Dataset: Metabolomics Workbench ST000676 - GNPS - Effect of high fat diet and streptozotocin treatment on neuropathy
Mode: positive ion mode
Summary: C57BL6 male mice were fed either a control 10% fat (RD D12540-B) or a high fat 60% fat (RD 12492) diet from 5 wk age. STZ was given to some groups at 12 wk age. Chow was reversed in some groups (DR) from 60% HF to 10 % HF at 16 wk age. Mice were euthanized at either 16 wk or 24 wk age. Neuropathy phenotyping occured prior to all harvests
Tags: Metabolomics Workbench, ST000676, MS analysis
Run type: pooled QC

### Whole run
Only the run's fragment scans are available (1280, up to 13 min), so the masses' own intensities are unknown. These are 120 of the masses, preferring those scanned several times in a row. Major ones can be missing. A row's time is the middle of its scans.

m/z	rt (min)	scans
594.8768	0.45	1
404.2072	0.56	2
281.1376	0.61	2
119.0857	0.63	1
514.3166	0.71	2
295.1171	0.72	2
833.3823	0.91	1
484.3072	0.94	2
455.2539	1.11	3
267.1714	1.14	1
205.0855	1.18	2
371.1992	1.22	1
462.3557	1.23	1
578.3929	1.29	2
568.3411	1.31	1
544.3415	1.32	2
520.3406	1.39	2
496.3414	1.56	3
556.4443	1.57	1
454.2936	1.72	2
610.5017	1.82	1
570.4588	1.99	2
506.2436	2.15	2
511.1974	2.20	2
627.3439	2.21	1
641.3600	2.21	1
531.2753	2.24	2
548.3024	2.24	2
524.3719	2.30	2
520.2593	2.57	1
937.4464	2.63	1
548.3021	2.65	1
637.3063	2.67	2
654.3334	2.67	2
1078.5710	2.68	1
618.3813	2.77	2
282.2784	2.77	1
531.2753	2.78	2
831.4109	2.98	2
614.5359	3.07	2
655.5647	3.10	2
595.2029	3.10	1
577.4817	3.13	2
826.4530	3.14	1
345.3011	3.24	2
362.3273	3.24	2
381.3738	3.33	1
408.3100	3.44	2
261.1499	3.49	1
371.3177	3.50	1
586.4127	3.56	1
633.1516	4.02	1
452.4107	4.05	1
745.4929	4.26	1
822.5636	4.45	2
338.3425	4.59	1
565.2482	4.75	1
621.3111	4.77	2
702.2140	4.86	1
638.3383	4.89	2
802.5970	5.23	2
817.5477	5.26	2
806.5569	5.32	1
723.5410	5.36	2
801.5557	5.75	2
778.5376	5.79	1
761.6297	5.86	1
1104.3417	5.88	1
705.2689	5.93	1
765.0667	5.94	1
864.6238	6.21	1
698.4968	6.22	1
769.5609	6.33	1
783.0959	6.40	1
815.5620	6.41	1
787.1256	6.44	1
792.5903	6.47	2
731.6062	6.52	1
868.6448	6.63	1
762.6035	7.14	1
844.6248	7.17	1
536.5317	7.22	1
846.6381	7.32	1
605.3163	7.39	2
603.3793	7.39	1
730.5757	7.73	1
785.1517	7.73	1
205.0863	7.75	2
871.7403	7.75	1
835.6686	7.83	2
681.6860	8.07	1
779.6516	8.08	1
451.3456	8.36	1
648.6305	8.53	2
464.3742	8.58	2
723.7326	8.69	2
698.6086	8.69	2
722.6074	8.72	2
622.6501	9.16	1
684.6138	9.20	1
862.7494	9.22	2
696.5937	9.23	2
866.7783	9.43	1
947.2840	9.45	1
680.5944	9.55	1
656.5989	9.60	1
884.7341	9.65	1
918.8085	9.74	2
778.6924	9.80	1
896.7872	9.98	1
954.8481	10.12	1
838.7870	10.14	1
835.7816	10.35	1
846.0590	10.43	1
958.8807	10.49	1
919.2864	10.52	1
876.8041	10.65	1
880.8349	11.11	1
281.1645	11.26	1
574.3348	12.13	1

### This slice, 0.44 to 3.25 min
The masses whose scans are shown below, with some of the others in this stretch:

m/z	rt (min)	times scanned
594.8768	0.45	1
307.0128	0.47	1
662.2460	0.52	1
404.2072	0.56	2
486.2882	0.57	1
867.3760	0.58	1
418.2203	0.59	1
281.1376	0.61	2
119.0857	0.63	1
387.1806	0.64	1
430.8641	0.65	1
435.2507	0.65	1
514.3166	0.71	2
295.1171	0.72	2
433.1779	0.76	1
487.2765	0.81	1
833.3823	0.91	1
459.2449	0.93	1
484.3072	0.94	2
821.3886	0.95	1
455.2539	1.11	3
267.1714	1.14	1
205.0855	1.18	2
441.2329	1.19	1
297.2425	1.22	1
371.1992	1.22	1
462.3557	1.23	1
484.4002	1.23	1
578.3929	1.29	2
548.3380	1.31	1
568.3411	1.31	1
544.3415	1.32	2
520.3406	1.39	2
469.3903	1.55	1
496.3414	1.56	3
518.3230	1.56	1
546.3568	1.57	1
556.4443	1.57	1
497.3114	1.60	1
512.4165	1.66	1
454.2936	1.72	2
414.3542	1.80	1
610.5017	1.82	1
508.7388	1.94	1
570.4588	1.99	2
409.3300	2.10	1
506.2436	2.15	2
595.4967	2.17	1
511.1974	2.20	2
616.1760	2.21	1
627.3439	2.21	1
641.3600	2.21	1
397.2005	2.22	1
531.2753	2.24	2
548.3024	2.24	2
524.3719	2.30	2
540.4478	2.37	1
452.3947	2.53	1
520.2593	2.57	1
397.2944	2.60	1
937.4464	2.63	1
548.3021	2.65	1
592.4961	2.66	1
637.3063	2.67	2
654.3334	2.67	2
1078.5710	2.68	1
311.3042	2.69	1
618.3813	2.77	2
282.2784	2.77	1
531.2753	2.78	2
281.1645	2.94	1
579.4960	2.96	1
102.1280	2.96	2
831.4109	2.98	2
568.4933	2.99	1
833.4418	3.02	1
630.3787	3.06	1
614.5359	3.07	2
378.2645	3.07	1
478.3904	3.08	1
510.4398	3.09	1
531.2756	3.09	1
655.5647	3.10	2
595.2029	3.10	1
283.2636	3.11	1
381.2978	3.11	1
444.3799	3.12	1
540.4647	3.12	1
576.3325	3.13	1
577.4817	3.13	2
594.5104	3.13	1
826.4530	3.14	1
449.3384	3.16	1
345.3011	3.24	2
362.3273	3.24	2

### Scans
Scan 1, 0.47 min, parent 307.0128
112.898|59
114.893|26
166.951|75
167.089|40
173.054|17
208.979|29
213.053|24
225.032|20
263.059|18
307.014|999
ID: Best ion formula, uncertain: C15H9NaO4P+.

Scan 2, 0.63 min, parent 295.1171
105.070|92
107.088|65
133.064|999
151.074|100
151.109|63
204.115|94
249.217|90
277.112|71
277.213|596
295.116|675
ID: Best ion formula, uncertain: C15H19O6+. A better scan would help confirm this.
Peak assignments:
- 105.070 C8H9+
- 133.064 C9H9O+
- 151.074 C9H11O2+
- 295.116 C15H19O6+ precursor

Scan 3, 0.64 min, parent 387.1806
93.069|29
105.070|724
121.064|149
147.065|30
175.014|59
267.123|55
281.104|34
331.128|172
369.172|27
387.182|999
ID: [M+H]+ of C22H26O6; best candidate, uncertain: Cc1ccc(C2OC3COC(c4ccc(C)cc4)OC3C(C(O)CO)O2)cc1.
Peak assignments:
- 93.069 C7H9+
- 105.070 C8H9+
- 121.064 C8H9O+
- 147.065 C6H11O4+
- 267.123 C14H19O5+
- 387.182 C22H27O6+ precursor
Structure candidates for C22H26O6 [M+H]+, most likely first:
- Cc1ccc(C2OC3COC(c4ccc(C)cc4)OC3C(C(O)CO)O2)cc1, p=51%
- Cc1ccc(C2OCC(C(O)C(O)C3COC(c4ccc(C)cc4)O3)O2)cc1, p=5%
- other, p=44%

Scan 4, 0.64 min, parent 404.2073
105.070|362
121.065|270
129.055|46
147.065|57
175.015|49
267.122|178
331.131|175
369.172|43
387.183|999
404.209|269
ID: Appears at about the same time as scan 3, and together they fit one molecule, C22H26O6, as [M+H]+ there and [M+NH4]+ here. That would make the ion C22H30NO6+.

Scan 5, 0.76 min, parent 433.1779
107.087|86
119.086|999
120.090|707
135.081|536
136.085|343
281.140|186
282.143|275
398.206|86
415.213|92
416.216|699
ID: Small ions: 135.081 C9H11O+, 119.086 C9H11+.

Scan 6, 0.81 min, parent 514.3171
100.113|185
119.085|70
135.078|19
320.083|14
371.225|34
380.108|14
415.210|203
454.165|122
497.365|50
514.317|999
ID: Small ions: 119.085 C9H11+, 100.113 C6H14N+.

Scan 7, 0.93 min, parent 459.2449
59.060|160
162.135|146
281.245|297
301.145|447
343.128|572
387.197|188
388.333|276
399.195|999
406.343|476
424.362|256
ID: Small ions: 59.060 C2H7N2+.

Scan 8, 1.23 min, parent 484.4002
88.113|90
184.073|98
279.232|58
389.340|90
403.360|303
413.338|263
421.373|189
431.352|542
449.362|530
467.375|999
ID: Tentative formulas, best first: C28H54NO5+, score 0.93. Under C28H54NO5+: fragment formulas: 467.375 C28H51O5+, 449.362 C28H49O4+, 431.352 C28H47O3+, 389.340 C26H45O2+, 279.232 C18H31O2+. Mass differences fit NH3 to 467.375, H2O + NH3 to 449.362.

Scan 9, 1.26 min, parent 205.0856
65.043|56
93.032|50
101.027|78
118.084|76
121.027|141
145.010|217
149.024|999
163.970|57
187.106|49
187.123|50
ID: Composition C12H13O3+; not identified further. A better scan would help confirm this.
Peak assignments:
- 149.024 C8H5O3+ (C4H8 lost)
Structure candidates for C12H14O4 [M+H-H2O]+, most likely first:
- Monobutyl phthalate, CCCCOC(=O)c1ccccc1C(=O)O, p=27%
- other, p=73%

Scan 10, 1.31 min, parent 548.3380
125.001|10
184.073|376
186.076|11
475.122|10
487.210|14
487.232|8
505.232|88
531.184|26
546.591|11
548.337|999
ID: Ion C27H51NO8P+, likely [M+H]+ of C27H50NO8P; structure open.
Peak assignments:
- 184.073 C5H15NO4P+
- 548.337 C27H51NO8P+ precursor

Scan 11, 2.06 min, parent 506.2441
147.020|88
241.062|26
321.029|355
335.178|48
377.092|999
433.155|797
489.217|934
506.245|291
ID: Ion C23H42NO7P2+, likely [M+NH4]+ of C23H38O7P2; structure open.
Peak assignments:
- 147.020 C5H8O3P+
- 321.029 C11H15O7P2+
- 335.178 C19H28O3P+
- 377.092 C15H23O7P2+
- 433.155 C19H31O7P2+ (C4H11N lost)
- 489.217 C23H39O7P2+ (NH3 lost)
- 506.245 C23H42NO7P2+ precursor
Structure candidates for C23H38O7P2 [M+NH4]+, most likely first:
- CC(C)(C)c1cc(C(C)(C)C)c(OP2OCC3(CO2)COP(=O)(O)OC3)c(C(C)(C)C)c1 (in silico), p=18%
- other, p=82%

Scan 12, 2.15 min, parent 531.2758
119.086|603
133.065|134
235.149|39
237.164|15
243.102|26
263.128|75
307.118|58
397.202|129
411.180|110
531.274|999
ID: Best ion formula, uncertain: C33H39O6+. Another ion of the same compound would help confirm this.
Peak assignments:
- 119.086 C9H11+
- 133.065 C9H9O+
- 235.149 C18H19+
- 243.102 C15H15O3+
- 263.128 C15H19O4+
- 307.118 C16H19O6+
- 397.202 C24H29O5+
- 411.180 C24H27O6+
- 531.274 C33H39O6+ precursor

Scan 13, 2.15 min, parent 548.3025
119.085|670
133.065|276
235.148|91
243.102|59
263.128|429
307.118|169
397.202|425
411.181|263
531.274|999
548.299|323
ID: Ion C33H42NO6+, likely [M+NH4]+ of C33H38O6; structure open.
Peak assignments:
- 119.085 C9H11+
- 133.065 C9H9O+
- 235.148 C18H19+
- 243.102 C15H15O3+
- 263.128 C15H19O4+
- 307.118 C16H19O6+
- 397.202 C24H29O5+
- 411.181 C24H27O6+
- 531.274 C33H39O6+ (NH3 lost)
- 548.299 C33H42NO6+ precursor

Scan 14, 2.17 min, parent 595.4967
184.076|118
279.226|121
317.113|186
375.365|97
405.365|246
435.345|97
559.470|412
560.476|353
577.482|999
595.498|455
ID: Ion C36H67O6+, likely [M+H]+ of C36H66O6; structure open.
Peak assignments:
- 435.345 C27H47O4+
- 559.470 C36H63O4+ (2 H2O lost)
- 560.476 C36H64O4+•
- 577.482 C36H65O5+ (H2O lost)
- 595.498 C36H67O6+ precursor

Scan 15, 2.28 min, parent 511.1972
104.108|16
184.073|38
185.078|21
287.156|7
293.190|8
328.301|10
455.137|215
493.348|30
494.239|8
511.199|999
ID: This mass peaks at the same time as that of scan 11, and together they fit one molecule, C23H38O7P2, as [M+NH4]+ there and [M+Na]+ here. The ion is then C23H38NaO7P2+.
Peak assignments:
- 185.078 C7H14NaO4+
- 455.137 C19H30NaO7P2+ (C4H8 lost)
- 511.199 C23H38NaO7P2+ precursor

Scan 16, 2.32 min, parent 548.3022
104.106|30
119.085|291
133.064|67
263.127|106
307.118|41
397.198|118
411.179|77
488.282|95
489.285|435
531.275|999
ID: Best ion formula, uncertain: C33H42NO6+. A better scan would help confirm this.
Peak assignments:
- 119.085 C9H11+
- 133.064 C9H9O+
- 263.127 C15H19O4+
- 307.118 C16H19O6+
- 397.198 C24H29O5+
- 411.179 C24H27O6+
- 488.282 C31H38NO4+ (C2H4O2 lost)
- 489.285 C31H39NO4+•
- 531.275 C33H39O6+ (NH3 lost)

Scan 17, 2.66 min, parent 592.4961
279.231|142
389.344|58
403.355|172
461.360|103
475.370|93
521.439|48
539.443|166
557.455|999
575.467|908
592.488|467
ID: Ion C36H66NO5+, likely [M+NH4]+ of C36H62O5; structure open.
Peak assignments:
- 279.231 C18H31O2+
- 403.355 C27H47O2+
- 461.360 C29H49O4+
- 539.443 C36H59O3+ (2 H2O + NH3 lost)
- 557.455 C36H61O4+ (H2O + NH3 lost)
- 575.467 C36H63O5+ (NH3 lost)
- 592.488 C36H66NO5+ precursor

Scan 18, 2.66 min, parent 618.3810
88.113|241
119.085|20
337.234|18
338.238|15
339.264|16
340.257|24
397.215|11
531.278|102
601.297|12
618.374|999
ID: Small ions: 119.085 C9H11+, 88.113 C5H14N+.

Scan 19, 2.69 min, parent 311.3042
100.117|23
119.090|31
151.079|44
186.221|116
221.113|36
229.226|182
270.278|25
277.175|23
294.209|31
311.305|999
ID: Not annotated.

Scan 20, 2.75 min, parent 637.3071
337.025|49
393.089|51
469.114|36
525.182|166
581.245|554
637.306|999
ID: Best ion formula, uncertain: C33H51O8P2+. Another ion of the same compound would help confirm this.
Peak assignments:
- 525.182 C25H35O8P2+
- 581.245 C29H43O8P2+ (C4H8 lost)
- 637.306 C33H51O8P2+ precursor

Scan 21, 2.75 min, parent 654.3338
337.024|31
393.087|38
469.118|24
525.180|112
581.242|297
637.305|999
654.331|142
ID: [M+NH4]+ of C33H50O8P2; best candidate, uncertain: CC(C)(C)c1ccc(OP2(=O)OCC3(CO2)COP(=O)(Oc2ccc(C(C)(C)C)cc2C(C)(C)C)OC3)c(C(C)(C)C)c1.
Peak assignments:
- 525.180 C25H35O8P2+
- 581.242 C29H43O8P2+ (C4H11N lost)
- 637.305 C33H51O8P2+ (NH3 lost)
- 654.331 C33H54NO8P2+ precursor
Structure candidates for C33H50O8P2 [M+NH4]+, most likely first:
- CC(C)(C)c1ccc(OP2(=O)OCC3(CO2)COP(=O)(Oc2ccc(C(C)(C)C)cc2C(C)(C)C)OC3)c(C(C)(C)C)c1, p=63%
- other, p=37%

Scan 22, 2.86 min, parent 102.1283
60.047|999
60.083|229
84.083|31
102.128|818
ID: Best ion formula, uncertain: C6H16N+.

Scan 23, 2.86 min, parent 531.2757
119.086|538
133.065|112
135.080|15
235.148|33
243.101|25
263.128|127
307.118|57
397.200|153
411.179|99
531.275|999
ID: Best ion formula, uncertain: C33H39O6+. Another ion of the same compound would help confirm this.
Peak assignments:
- 119.086 C9H11+
- 133.065 C9H9O+
- 235.148 C18H19+
- 243.101 C15H15O3+
- 263.128 C15H19O4+
- 307.118 C16H19O6+
- 397.200 C24H29O5+
- 411.179 C24H27O6+
- 531.275 C33H39O6+ precursor

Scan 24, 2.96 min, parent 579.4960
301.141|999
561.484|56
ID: Tentative formulas, best first: C31H67N2O7+, score 0.16.

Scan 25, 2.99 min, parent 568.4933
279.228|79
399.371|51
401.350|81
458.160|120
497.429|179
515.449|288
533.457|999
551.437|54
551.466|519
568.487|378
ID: Best ion formula, uncertain: C34H66NO5+.
Peak assignments:
- 515.449 C34H59O3+ (2 H2O + NH3 lost)
- 533.457 C34H61O4+ (H2O + NH3 lost)
- 551.466 C34H63O5+ (NH3 lost)
- 568.487 C34H66NO5+ precursor

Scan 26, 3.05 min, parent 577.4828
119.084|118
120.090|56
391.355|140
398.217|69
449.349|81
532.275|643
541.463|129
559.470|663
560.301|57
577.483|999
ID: Best ion formula, uncertain: C36H65O5+. A better scan would help confirm this.
Peak assignments:
- 391.355 C26H47O2+
- 541.463 C36H61O3+ (2 H2O lost)
- 559.470 C36H63O4+ (H2O lost)
- 577.483 C36H65O5+ precursor

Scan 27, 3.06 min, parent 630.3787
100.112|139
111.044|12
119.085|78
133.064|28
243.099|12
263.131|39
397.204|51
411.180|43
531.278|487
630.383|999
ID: Tentative formulas, best first: C39H52NO6+, score 0.21. Small ions: 119.085 C9H11+, 100.112 C6H14N+.

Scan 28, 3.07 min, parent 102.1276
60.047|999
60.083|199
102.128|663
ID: Best ion formula, uncertain: C6H16N+.

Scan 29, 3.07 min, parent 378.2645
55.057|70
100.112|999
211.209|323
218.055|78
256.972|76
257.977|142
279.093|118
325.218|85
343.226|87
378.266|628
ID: Best ion formula, uncertain: C22H36NO4+. A better scan would help confirm this.
Peak assignments:
- 100.112 C6H14N+
- 325.218 C22H29O2+ (2 H2O + NH3 lost)
- 343.226 C22H31O3+ (H2O + NH3 lost)
- 378.266 C22H36NO4+ precursor

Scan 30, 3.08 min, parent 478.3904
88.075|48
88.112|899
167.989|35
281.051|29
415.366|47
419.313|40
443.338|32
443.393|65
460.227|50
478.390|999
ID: Best ion formula, uncertain: C29H52NO4+.
Peak assignments:
- 88.075 C4H10NO+
- 88.112 C5H14N+
- 419.313 C26H43O4+ (C3H9N lost)
- 478.390 C29H52NO4+ precursor

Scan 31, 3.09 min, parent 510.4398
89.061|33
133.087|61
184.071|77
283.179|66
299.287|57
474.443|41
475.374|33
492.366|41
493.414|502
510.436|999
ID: Best ion formula, uncertain: C27H60NO7+. A better scan would help confirm this.

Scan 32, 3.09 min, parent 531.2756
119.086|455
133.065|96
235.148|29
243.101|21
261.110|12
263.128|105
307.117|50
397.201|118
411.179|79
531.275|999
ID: Best ion formula, uncertain: C33H39O6+. Another ion of the same compound would help confirm this.
Peak assignments:
- 119.086 C9H11+
- 133.065 C9H9O+
- 235.148 C18H19+
- 243.101 C15H15O3+
- 263.128 C15H19O4+
- 307.117 C16H19O6+
- 397.201 C24H29O5+
- 411.179 C24H27O6+
- 531.275 C33H39O6+ precursor

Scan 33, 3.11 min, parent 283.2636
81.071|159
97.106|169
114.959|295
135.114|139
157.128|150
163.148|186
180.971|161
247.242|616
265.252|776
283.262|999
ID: Composition C18H35O2+; not identified further.

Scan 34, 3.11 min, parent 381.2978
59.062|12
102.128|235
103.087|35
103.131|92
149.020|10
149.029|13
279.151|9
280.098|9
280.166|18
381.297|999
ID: Composition C21H42NaO4+; not identified further. Another ion of the same compound would help confirm this.

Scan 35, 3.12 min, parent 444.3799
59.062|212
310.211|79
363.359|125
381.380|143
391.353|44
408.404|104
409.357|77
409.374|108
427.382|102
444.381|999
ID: Mass differences fit HCl to 408.404.

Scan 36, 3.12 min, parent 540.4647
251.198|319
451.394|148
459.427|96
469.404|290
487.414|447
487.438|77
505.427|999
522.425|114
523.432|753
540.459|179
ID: Best ion formula, uncertain: C32H62NO5+.
Peak assignments:
- 451.394 C32H51O+
- 469.404 C32H53O2+
- 487.414 C32H55O3+ (2 H2O + NH3 lost)
- 505.427 C32H57O4+ (H2O + NH3 lost)
- 522.425 C32H58O5+•
- 540.459 C32H62NO5+ precursor

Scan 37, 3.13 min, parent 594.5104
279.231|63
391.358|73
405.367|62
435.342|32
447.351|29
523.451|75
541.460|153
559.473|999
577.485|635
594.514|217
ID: Ion C36H68NO5+, likely [M+NH4]+ of C36H64O5; structure open.
Peak assignments:
- 279.231 C18H31O2+
- 391.358 C26H47O2+
- 523.451 C36H59O2+
- 541.460 C36H61O3+ (2 H2O + NH3 lost)
- 559.473 C36H63O4+ (H2O + NH3 lost)
- 577.485 C36H65O5+ (NH3 lost)
- 594.514 C36H68NO5+ precursor

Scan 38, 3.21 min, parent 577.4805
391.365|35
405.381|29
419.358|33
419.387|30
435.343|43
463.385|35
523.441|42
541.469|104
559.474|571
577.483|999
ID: Comes out with scan 37, and together they fit one molecule, C36H64O5, as [M+NH4]+ there and [M+H]+ here. The ion is then C36H65O5+.
Peak assignments:
- 419.387 C28H51O2+
- 559.474 C36H63O4+ (H2O lost)
- 577.483 C36H65O5+ precursor

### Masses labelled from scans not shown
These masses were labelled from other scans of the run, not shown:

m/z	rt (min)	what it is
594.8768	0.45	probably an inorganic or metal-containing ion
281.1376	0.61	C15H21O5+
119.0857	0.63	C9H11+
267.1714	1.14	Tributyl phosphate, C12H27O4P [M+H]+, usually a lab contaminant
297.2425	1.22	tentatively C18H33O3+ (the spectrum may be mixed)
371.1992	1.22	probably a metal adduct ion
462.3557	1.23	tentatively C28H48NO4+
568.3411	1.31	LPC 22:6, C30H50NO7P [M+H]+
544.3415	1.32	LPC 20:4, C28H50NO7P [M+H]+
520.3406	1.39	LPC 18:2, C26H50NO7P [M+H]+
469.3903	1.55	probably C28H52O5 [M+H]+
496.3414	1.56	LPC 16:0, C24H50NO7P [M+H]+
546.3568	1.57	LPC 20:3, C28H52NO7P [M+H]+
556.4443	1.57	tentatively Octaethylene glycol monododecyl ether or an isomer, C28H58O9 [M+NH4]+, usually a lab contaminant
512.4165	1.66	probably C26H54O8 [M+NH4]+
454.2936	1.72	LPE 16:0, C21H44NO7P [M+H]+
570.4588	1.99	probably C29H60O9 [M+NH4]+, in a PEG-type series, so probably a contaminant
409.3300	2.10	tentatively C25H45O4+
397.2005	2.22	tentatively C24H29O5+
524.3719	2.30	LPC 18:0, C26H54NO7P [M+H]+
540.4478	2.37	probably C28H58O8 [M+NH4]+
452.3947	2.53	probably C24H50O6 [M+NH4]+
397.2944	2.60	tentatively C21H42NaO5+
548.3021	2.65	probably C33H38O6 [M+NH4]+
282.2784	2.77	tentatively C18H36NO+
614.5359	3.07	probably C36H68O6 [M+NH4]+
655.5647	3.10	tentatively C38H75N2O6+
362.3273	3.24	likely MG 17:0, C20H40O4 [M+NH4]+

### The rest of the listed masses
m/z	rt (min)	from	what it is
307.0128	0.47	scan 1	tentatively C15H9NaO4P+
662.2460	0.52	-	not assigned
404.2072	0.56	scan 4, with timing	probably [M+NH4]+ of the molecule that gives 387.1806 (C22H26O6)
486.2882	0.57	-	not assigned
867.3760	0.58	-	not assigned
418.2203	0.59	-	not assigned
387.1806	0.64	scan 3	tentatively Cc1ccc(C2OC3COC(c4ccc(C)cc4)OC3C(C(O)CO)O2)cc1, C22H26O6 [M+H]+
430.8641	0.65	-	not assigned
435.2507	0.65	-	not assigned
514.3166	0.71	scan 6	not assigned
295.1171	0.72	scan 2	tentatively C15H19O6+
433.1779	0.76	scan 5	not assigned
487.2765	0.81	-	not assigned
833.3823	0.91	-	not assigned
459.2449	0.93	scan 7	not assigned
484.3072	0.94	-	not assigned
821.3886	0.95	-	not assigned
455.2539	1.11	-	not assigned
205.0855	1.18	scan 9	probably C12H13O3+
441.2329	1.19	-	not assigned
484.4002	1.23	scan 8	not assigned
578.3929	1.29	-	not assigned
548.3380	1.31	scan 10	probably C27H50NO8P [M+H]+
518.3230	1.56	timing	probably [M+Na]+ of the molecule that gives 496.3414 (LPC 16:0)
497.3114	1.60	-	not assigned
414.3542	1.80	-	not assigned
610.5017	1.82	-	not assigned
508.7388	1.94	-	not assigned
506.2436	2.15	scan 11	probably C23H38O7P2 [M+NH4]+
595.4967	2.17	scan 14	probably C36H66O6 [M+H]+
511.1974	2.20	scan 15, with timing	probably [M+Na]+ of the molecule that gives 506.2436 (C23H38O7P2)
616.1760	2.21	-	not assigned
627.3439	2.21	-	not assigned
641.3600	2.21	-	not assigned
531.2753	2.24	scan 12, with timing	probably [M+H]+ of the molecule that gives 548.3024 (C33H38O6)
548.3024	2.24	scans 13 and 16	probably C33H38O6 [M+NH4]+
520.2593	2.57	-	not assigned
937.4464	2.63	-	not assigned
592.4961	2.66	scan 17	probably C36H62O5 [M+NH4]+
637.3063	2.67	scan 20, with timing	probably [M+H]+ of the molecule that gives 654.3334 (C33H50O8P2), usually a lab contaminant
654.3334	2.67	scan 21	tentatively CC(C)(C)c1ccc(OP2(=O)OCC3(CO2)COP(=O)(Oc2ccc(C(C)(C)C)cc2C(C)(C)C)OC3)c(C(C)(C)C)c1, C33H50O8P2 [M+NH4]+, usually a lab contaminant
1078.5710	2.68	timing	probably [2M+NH4]+ of the molecule that gives 548.3021 (C33H38O6)
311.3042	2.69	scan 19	not assigned
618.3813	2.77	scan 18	not assigned
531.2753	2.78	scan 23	tentatively C33H39O6+
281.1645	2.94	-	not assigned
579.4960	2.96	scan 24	not assigned
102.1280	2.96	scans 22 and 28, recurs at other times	tentatively C6H16N+ (perhaps background, or a peak's tail)
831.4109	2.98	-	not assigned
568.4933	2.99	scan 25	tentatively C34H66NO5+
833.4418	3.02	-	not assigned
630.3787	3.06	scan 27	not assigned
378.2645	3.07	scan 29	tentatively C22H36NO4+
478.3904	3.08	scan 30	tentatively C29H52NO4+
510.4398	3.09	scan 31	tentatively C27H60NO7+
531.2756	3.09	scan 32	tentatively C33H39O6+
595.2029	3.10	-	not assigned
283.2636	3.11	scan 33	probably C18H35O2+
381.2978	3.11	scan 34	probably C21H42NaO4+
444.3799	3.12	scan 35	not assigned
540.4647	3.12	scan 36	tentatively C32H62NO5+
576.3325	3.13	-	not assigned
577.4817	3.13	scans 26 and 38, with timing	probably [M+H]+ of the molecule that gives 594.5104 (C36H64O5)
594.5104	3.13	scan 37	probably C36H64O5 [M+NH4]+
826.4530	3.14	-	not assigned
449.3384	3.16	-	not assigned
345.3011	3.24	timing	probably [M+H]+ of the molecule that gives 362.3273 (likely MG 17:0)

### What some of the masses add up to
- At 0.64 min, 2 masses probably come from one molecule, tentatively Cc1ccc(C2OC3COC(c4ccc(C)cc4)OC3C(C(O)CO)O2)cc1 (C22H26O6): 387.1806 [M+H]+ and 404.2072 [M+NH4]+.
- At 1.56 min, 2 masses probably come from one molecule, LPC 16:0 (C24H50NO7P): 496.3414 [M+H]+ and 518.3230 [M+Na]+.
- At 2.15 min, 2 masses probably come from one molecule, C23H38O7P2: 506.2436 [M+NH4]+ and 511.1974 [M+Na]+.
- At 2.24 min, 2 masses probably come from one molecule, C33H38O6: 548.3024 [M+NH4]+ and 531.2753 [M+H]+.
- At 2.65 min, 2 masses probably come from one molecule, C33H38O6: 548.3021 [M+NH4]+ and 1078.5710 [2M+NH4]+.
- At 2.67 min, 2 masses probably come from one molecule, tentatively CC(C)(C)c1ccc(OP2(=O)OCC3(CO2)COP(=O)(Oc2ccc(C(C)(C)C)cc2C(C)(C)C)OC3)c(C(C)(C)C)c1 (C33H50O8P2), usually a lab contaminant: 654.3334 [M+NH4]+ and 637.3063 [M+H]+.
- At 3.13 min, 2 masses probably come from one molecule, C36H64O5: 594.5104 [M+NH4]+ and 577.4817 [M+H]+.
- At 3.24 min, 2 masses probably come from one molecule, likely MG 17:0 (C20H40O4): 362.3273 [M+NH4]+ and 345.3011 [M+H]+.